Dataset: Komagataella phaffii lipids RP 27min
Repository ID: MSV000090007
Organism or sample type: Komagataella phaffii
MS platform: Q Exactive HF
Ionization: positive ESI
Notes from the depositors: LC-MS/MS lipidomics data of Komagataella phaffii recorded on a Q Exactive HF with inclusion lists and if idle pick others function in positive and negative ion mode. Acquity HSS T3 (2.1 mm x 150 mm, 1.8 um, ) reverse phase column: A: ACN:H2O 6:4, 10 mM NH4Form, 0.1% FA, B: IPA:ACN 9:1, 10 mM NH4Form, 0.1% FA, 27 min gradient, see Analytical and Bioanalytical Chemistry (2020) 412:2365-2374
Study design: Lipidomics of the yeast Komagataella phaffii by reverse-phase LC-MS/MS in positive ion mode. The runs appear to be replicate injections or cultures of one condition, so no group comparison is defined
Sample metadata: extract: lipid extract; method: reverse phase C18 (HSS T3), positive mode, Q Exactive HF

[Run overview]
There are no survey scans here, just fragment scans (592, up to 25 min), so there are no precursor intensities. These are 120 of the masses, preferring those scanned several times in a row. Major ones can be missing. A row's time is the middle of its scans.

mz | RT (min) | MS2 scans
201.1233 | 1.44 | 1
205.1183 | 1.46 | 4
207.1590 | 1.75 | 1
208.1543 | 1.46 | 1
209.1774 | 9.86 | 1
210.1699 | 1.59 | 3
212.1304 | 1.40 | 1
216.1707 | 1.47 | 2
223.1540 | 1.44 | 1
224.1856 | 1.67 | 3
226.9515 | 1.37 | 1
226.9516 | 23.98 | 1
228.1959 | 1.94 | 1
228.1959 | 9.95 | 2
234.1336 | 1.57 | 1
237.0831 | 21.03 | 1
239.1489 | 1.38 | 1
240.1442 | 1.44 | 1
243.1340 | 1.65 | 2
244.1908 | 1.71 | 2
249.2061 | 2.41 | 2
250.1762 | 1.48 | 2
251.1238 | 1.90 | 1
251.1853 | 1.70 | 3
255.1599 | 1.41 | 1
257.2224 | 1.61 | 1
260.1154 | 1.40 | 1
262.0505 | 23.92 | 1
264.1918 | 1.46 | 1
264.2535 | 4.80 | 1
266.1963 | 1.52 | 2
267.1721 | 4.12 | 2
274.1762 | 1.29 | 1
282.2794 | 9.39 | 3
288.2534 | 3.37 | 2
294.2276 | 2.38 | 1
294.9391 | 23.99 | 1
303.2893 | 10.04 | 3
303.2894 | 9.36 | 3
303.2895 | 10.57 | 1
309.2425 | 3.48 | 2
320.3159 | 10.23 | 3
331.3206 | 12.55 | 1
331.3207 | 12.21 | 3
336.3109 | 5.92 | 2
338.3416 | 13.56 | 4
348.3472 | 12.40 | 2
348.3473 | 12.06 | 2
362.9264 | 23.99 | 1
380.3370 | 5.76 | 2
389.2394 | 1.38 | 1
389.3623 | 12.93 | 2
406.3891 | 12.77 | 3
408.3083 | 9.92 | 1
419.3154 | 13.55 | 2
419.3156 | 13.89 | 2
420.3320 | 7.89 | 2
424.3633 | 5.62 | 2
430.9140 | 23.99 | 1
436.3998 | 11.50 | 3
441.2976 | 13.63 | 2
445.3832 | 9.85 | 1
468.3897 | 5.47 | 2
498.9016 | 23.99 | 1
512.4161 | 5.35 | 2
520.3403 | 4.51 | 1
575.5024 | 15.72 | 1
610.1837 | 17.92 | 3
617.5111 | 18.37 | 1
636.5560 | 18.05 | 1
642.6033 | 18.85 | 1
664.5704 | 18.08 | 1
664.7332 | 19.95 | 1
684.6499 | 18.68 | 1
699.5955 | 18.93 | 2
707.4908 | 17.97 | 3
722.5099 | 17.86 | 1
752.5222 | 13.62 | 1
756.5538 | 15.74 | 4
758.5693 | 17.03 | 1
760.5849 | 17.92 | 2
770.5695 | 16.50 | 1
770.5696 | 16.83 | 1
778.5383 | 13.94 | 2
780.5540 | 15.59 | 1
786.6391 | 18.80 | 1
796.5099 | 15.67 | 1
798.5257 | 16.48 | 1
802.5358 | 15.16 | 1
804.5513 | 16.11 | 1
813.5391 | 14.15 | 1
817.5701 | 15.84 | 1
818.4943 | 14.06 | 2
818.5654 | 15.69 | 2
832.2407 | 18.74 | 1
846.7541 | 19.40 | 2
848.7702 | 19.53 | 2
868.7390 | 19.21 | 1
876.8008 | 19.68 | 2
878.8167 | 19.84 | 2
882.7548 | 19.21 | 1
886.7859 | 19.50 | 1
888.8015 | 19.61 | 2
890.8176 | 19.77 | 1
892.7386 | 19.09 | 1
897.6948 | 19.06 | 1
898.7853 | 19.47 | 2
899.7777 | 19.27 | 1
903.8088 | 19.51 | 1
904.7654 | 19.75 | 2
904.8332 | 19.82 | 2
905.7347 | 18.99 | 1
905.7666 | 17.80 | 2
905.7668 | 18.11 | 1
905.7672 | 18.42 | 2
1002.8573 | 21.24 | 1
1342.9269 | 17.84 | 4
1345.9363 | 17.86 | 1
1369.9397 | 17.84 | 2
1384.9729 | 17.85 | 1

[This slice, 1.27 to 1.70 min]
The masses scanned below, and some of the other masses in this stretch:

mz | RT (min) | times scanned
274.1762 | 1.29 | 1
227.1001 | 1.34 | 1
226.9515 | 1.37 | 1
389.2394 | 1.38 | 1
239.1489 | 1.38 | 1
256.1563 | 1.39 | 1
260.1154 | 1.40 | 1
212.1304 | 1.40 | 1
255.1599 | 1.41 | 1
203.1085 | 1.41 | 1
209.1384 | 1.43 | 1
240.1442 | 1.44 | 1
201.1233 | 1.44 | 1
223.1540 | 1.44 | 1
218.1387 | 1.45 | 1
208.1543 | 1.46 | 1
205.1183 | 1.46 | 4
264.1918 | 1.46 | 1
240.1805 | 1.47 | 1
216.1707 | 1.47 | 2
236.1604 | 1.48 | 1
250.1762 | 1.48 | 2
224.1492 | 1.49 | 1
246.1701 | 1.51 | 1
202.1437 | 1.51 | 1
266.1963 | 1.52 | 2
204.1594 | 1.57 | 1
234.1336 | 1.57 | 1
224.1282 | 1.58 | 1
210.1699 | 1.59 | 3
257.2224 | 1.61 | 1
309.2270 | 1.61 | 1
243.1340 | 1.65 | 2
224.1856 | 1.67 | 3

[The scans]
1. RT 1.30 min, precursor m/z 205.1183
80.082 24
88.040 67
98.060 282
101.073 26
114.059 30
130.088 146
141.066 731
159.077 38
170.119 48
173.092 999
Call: Precursor loses C2H5NO2 to 130.088. Tentative composition C8H17N2O4+. The call may need more than this one scan.

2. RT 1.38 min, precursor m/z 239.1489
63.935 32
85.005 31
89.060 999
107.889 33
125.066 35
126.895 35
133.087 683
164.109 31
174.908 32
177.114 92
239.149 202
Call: [M+H]+ of C10H22O6, probably pentaethylene glycol, OCCOCCOCCOCCOCCO.
Candidates for C10H22O6 [M+H]+, with the chance of each: pentaethylene glycol, OCCOCCOCCOCCOCCO, p=88% | something else, p=12%

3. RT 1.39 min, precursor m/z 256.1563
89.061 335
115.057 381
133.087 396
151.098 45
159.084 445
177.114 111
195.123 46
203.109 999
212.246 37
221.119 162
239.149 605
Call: Fragments with one fitting formula: 133.087 C6H13O3+, 89.061 C4H9O2+. No formula scored well. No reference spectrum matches.

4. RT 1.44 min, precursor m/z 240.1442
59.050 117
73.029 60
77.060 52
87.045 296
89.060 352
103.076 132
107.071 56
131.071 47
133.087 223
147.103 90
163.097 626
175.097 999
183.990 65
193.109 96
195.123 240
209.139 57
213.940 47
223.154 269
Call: C9H22NO6+; most likely C9H18O6 as [M+NH4]+. No structure assigned.

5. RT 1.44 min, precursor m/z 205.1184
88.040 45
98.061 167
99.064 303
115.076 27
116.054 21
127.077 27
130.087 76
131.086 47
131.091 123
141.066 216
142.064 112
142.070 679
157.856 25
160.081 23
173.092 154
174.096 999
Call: Tentative composition C8H17N2O4+. The call may need more than this one scan. Much of the strong signal is not assigned to this ion.

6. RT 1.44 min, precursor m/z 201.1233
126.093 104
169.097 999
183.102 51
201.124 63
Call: Precursor loses C2H5NO2 to 126.093. Fragments with one fitting formula: 126.093 C7H12NO+. No formula scored well. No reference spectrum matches.

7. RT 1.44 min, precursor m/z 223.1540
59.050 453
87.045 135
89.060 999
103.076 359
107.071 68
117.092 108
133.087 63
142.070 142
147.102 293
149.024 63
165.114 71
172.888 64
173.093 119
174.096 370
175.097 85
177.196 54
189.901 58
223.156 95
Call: [M+H]+ of C10H22O5; a weak lead is Tetraglyme, COCCOCCOCCOCCOC or something close to it.
Candidates for C10H22O5 [M+H]+, with the chance of each: Tetraglyme, COCCOCCOCCOCCOC, p=37% | CC(O)COC(C)COCCOCCO (in silico), p=4% | something else, p=59%

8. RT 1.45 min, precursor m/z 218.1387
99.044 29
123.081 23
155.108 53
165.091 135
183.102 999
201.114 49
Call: Tentative composition C10H20NO4+. The call may need more than this one scan.

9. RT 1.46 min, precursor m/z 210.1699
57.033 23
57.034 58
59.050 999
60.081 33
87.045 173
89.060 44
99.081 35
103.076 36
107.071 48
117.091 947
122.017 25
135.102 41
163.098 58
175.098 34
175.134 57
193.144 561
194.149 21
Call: C9H24NO4+; most likely C9H20O4 as [M+NH4]+. No structure assigned. Likely class: Organooxygen compounds.
Candidates for C9H20O4 [M+NH4]+, with the chance of each: 1-[2-(2-hydroxypropoxy)propoxy]propan-2-ol, CC(O)COCC(C)OCC(C)O, p=14% | 3-[3-(3-hydroxypropoxy)propoxy]propan-1-ol, OCCCOCCCOCCCO, p=12% | 2-[2-(2-hydroxypropoxy)propoxy]propan-1-ol, CC(O)COC(C)COC(C)CO, p=7% | something else, p=67%

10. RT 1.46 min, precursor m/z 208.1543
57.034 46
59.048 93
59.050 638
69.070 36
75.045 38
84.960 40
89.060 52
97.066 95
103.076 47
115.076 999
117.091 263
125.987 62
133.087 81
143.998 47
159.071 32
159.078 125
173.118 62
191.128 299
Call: Precursor loses C3H9NO2 to 117.091. Tentative composition C9H22NO4+.

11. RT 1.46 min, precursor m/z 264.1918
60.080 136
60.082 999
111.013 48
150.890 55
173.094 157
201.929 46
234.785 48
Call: Fragments with one fitting formula: 60.082 C3H10N+. Ranked ion formulas (unconfirmed): C11H26N3O4+ 0.09. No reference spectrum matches.

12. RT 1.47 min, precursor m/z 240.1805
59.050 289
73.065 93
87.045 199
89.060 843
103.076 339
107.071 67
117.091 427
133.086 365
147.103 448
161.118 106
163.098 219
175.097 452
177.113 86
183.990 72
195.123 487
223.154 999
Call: Comes out with scan 7, and together they fit one molecule, C10H22O5, as [M+H]+ there and [M+NH4]+ here. The ion is then C10H26NO5+.

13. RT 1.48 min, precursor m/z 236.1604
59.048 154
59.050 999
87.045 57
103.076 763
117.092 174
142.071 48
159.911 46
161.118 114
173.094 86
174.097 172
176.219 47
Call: Tentative composition C9H22N3O4+.

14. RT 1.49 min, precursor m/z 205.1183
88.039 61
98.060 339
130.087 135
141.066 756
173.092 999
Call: Precursor loses C2H5NO2 to 130.087. Tentative composition C8H17N2O4+. The call may need more than this one scan.

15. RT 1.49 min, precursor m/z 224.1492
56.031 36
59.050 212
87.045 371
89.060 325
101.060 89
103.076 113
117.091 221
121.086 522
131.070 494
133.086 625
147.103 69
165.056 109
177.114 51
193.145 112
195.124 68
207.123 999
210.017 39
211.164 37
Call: Precursor loses C3H9NO2 to 133.086. Tentative composition C9H22NO5+. The call may need more than this one scan.

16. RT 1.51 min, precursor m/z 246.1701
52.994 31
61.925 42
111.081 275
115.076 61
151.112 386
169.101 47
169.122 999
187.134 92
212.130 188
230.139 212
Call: Tentative composition C12H24NO4+.

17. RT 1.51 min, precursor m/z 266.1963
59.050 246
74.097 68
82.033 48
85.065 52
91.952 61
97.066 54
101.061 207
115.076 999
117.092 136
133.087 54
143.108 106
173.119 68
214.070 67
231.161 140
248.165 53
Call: C12H28NO5+; most likely C12H24O5 as [M+NH4]+. No structure assigned.

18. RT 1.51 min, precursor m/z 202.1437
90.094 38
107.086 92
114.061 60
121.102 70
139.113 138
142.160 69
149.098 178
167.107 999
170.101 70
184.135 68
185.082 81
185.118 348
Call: Tentative composition C10H20NO3+. The call may need more than this one scan.

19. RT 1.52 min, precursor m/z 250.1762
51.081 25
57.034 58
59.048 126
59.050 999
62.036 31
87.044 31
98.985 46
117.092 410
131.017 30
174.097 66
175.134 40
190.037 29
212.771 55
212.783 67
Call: Fragments with one fitting formula: 117.092 C6H13O2+, 59.050 C3H7O+, 57.034 C3H5O+. Ranked ion formulas (unconfirmed): C10H24N3O4+ 0.53. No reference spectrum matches.

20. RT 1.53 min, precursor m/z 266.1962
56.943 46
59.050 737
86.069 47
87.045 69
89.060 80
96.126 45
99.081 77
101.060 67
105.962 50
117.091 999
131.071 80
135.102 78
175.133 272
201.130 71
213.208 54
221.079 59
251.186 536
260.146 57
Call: C12H28NO5+; most likely C12H24O5 as [M+NH4]+. No structure assigned. Likely class: Organooxygen compounds. A better scan would help confirm this.

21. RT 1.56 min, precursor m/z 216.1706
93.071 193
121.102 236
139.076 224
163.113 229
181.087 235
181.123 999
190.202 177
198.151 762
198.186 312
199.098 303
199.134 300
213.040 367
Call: No formula scored well. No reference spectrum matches.

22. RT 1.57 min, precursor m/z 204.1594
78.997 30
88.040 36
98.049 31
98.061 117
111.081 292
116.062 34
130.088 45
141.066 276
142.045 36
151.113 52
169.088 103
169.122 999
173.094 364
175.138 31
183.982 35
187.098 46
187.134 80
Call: The ion is C10H22NO3+.

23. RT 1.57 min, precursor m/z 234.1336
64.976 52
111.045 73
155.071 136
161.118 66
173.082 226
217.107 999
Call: The ion is C10H20NO5+.

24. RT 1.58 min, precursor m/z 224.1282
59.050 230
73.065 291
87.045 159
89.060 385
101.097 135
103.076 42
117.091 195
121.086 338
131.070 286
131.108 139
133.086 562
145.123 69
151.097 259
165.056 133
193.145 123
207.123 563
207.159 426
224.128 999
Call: Precursor loses C3H9N to 165.056. Fragments with one fitting formula: 131.108 C7H15O2+, 89.060 C4H9O2+, 87.045 C4H7O2+, 73.065 C4H9O+, 59.050 C3H7O+. No formula scored well. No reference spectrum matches.

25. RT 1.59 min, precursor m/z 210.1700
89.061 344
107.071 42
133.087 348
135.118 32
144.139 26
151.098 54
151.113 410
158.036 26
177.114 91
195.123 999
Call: The ion is C9H24NO4+. A better scan would help confirm this. Much of the strong signal is not assigned to this ion.

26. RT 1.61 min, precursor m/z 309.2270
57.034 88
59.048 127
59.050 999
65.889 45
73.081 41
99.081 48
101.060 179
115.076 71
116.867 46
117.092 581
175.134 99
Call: C15H33O6+; most likely C15H32O6 as [M+H]+. No structure assigned. Likely class: Organooxygen compounds.

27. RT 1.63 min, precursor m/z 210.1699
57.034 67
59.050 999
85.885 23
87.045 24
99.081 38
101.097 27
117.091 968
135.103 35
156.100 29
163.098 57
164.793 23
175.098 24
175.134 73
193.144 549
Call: Tentative composition C9H24NO4+. The call may need more than this one scan.
Candidates for C9H20O4 [M+NH4]+, with the chance of each: 1-[2-(2-hydroxypropoxy)propoxy]propan-2-ol, CC(O)COCC(C)OCC(C)O, p=10% | 3-[3-(3-hydroxypropoxy)propoxy]propan-1-ol, OCCCOCCCOCCCO, p=9% | 2-[2-(2-hydroxypropoxy)propoxy]propan-1-ol, CC(O)COC(C)COC(C)CO, p=5% | something else, p=76%

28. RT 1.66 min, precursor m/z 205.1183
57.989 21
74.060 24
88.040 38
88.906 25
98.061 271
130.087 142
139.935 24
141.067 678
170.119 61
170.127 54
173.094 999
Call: The ion is C8H17N2O4+.

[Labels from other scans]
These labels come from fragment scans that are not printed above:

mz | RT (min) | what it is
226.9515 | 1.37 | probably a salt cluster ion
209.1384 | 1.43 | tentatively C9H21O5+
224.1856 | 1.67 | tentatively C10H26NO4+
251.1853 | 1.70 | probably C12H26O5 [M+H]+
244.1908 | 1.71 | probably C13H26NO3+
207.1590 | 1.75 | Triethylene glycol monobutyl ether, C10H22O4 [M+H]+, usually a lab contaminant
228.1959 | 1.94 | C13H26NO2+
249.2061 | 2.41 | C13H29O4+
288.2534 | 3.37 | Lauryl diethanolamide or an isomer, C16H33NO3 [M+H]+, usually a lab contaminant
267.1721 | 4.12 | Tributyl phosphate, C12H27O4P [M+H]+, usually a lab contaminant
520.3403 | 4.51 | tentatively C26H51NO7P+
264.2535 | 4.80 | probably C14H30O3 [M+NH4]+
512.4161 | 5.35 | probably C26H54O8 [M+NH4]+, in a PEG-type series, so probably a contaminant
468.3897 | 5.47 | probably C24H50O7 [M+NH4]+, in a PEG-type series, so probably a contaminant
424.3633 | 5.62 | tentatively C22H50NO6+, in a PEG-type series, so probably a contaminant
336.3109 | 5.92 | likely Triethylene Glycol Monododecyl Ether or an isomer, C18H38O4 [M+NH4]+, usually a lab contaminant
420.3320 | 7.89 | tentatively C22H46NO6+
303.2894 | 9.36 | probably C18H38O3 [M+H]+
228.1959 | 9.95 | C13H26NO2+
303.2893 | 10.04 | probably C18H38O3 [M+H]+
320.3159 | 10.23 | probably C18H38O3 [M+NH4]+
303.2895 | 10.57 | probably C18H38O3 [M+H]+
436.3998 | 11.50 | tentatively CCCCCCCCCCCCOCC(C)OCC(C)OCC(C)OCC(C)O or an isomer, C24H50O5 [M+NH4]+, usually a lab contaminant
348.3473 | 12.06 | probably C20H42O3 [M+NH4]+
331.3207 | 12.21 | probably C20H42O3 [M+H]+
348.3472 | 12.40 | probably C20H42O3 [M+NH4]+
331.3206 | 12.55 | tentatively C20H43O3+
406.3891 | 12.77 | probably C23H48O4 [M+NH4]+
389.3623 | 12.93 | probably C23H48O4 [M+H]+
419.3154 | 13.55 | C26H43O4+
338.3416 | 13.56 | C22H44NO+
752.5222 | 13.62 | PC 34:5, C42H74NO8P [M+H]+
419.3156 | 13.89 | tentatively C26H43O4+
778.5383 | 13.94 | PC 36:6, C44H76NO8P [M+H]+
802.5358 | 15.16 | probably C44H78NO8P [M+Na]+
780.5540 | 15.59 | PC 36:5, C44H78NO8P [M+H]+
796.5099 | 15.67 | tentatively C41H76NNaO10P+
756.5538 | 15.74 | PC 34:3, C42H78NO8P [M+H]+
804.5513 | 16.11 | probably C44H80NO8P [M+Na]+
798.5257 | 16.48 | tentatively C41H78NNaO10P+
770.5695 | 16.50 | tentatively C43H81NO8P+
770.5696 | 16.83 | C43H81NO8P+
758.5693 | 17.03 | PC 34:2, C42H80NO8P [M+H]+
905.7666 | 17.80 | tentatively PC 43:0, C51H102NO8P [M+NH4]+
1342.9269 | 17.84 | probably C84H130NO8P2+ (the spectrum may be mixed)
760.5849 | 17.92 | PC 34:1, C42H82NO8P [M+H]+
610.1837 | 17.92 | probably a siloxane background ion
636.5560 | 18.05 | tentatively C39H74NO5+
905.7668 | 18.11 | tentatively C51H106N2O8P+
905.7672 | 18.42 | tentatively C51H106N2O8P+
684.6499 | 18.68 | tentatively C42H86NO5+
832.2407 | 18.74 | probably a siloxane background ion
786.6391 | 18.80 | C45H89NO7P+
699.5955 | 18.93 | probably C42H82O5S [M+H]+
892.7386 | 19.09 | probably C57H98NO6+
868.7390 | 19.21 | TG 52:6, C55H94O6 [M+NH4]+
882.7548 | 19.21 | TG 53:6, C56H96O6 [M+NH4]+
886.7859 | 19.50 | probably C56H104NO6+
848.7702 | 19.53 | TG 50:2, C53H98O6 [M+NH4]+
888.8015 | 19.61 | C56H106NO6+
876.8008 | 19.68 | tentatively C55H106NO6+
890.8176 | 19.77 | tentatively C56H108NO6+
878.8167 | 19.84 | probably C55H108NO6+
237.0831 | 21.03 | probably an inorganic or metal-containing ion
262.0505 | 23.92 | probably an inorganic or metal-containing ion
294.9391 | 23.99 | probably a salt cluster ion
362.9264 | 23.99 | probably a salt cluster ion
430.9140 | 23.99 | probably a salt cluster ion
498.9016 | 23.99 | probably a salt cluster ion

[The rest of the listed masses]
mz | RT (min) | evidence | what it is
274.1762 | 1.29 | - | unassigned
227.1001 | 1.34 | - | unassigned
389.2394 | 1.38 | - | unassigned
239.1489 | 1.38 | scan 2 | likely pentaethylene glycol, C10H22O6 [M+H]+, usually a lab contaminant
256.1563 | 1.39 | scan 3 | unassigned
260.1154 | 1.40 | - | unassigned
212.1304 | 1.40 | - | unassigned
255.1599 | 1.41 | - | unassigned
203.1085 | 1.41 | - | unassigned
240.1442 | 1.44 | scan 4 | probably C9H18O6 [M+NH4]+
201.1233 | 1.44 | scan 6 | unassigned
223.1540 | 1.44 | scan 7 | tentatively Tetraglyme or an isomer, C10H22O5 [M+H]+, usually a lab contaminant
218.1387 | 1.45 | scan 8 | tentatively C10H20NO4+
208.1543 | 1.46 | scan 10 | tentatively C9H22NO4+
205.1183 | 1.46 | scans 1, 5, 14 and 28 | tentatively C8H17N2O4+
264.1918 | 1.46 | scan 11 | unassigned
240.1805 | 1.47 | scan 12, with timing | probably [M+NH4]+ of the molecule that gives 223.1540 (tentatively Tetraglyme or an isomer), usually a lab contaminant
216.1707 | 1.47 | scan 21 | unassigned
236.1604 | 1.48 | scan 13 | tentatively C9H22N3O4+
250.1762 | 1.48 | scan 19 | unassigned
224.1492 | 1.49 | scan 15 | tentatively C9H22NO5+
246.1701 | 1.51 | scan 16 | tentatively C12H24NO4+
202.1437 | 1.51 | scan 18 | tentatively C10H20NO3+
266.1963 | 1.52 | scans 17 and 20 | probably C12H24O5 [M+NH4]+
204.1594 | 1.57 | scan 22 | probably C10H22NO3+
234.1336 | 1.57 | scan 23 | probably C10H20NO5+
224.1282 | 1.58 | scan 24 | unassigned
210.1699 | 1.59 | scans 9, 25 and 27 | probably C9H20O4 [M+NH4]+
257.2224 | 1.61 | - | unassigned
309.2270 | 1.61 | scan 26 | probably C15H32O6 [M+H]+
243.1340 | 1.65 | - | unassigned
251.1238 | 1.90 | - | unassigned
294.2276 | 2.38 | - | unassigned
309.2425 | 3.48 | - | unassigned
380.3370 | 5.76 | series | probably an ethoxylated polymer, one of a series with steps of C2H4O
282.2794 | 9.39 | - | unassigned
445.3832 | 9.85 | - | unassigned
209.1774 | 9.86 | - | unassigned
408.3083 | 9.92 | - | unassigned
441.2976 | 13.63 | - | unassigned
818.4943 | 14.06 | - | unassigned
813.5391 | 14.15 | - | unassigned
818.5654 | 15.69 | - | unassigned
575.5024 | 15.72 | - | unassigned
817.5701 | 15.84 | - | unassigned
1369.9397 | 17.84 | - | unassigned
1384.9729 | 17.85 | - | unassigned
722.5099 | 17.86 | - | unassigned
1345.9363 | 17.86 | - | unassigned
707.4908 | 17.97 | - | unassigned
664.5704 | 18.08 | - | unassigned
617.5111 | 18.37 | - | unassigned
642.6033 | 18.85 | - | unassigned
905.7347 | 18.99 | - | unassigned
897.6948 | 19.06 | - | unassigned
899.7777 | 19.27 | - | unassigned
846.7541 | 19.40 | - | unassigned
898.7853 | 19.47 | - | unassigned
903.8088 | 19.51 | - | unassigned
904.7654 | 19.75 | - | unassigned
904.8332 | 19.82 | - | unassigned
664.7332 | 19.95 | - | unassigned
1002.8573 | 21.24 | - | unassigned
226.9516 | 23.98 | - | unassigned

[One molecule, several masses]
- At 1.44 min, 2 masses probably come from one molecule, tentatively Tetraglyme or an isomer (C10H22O5), usually a lab contaminant: 223.1540 [M+H]+ and 240.1805 [M+NH4]+.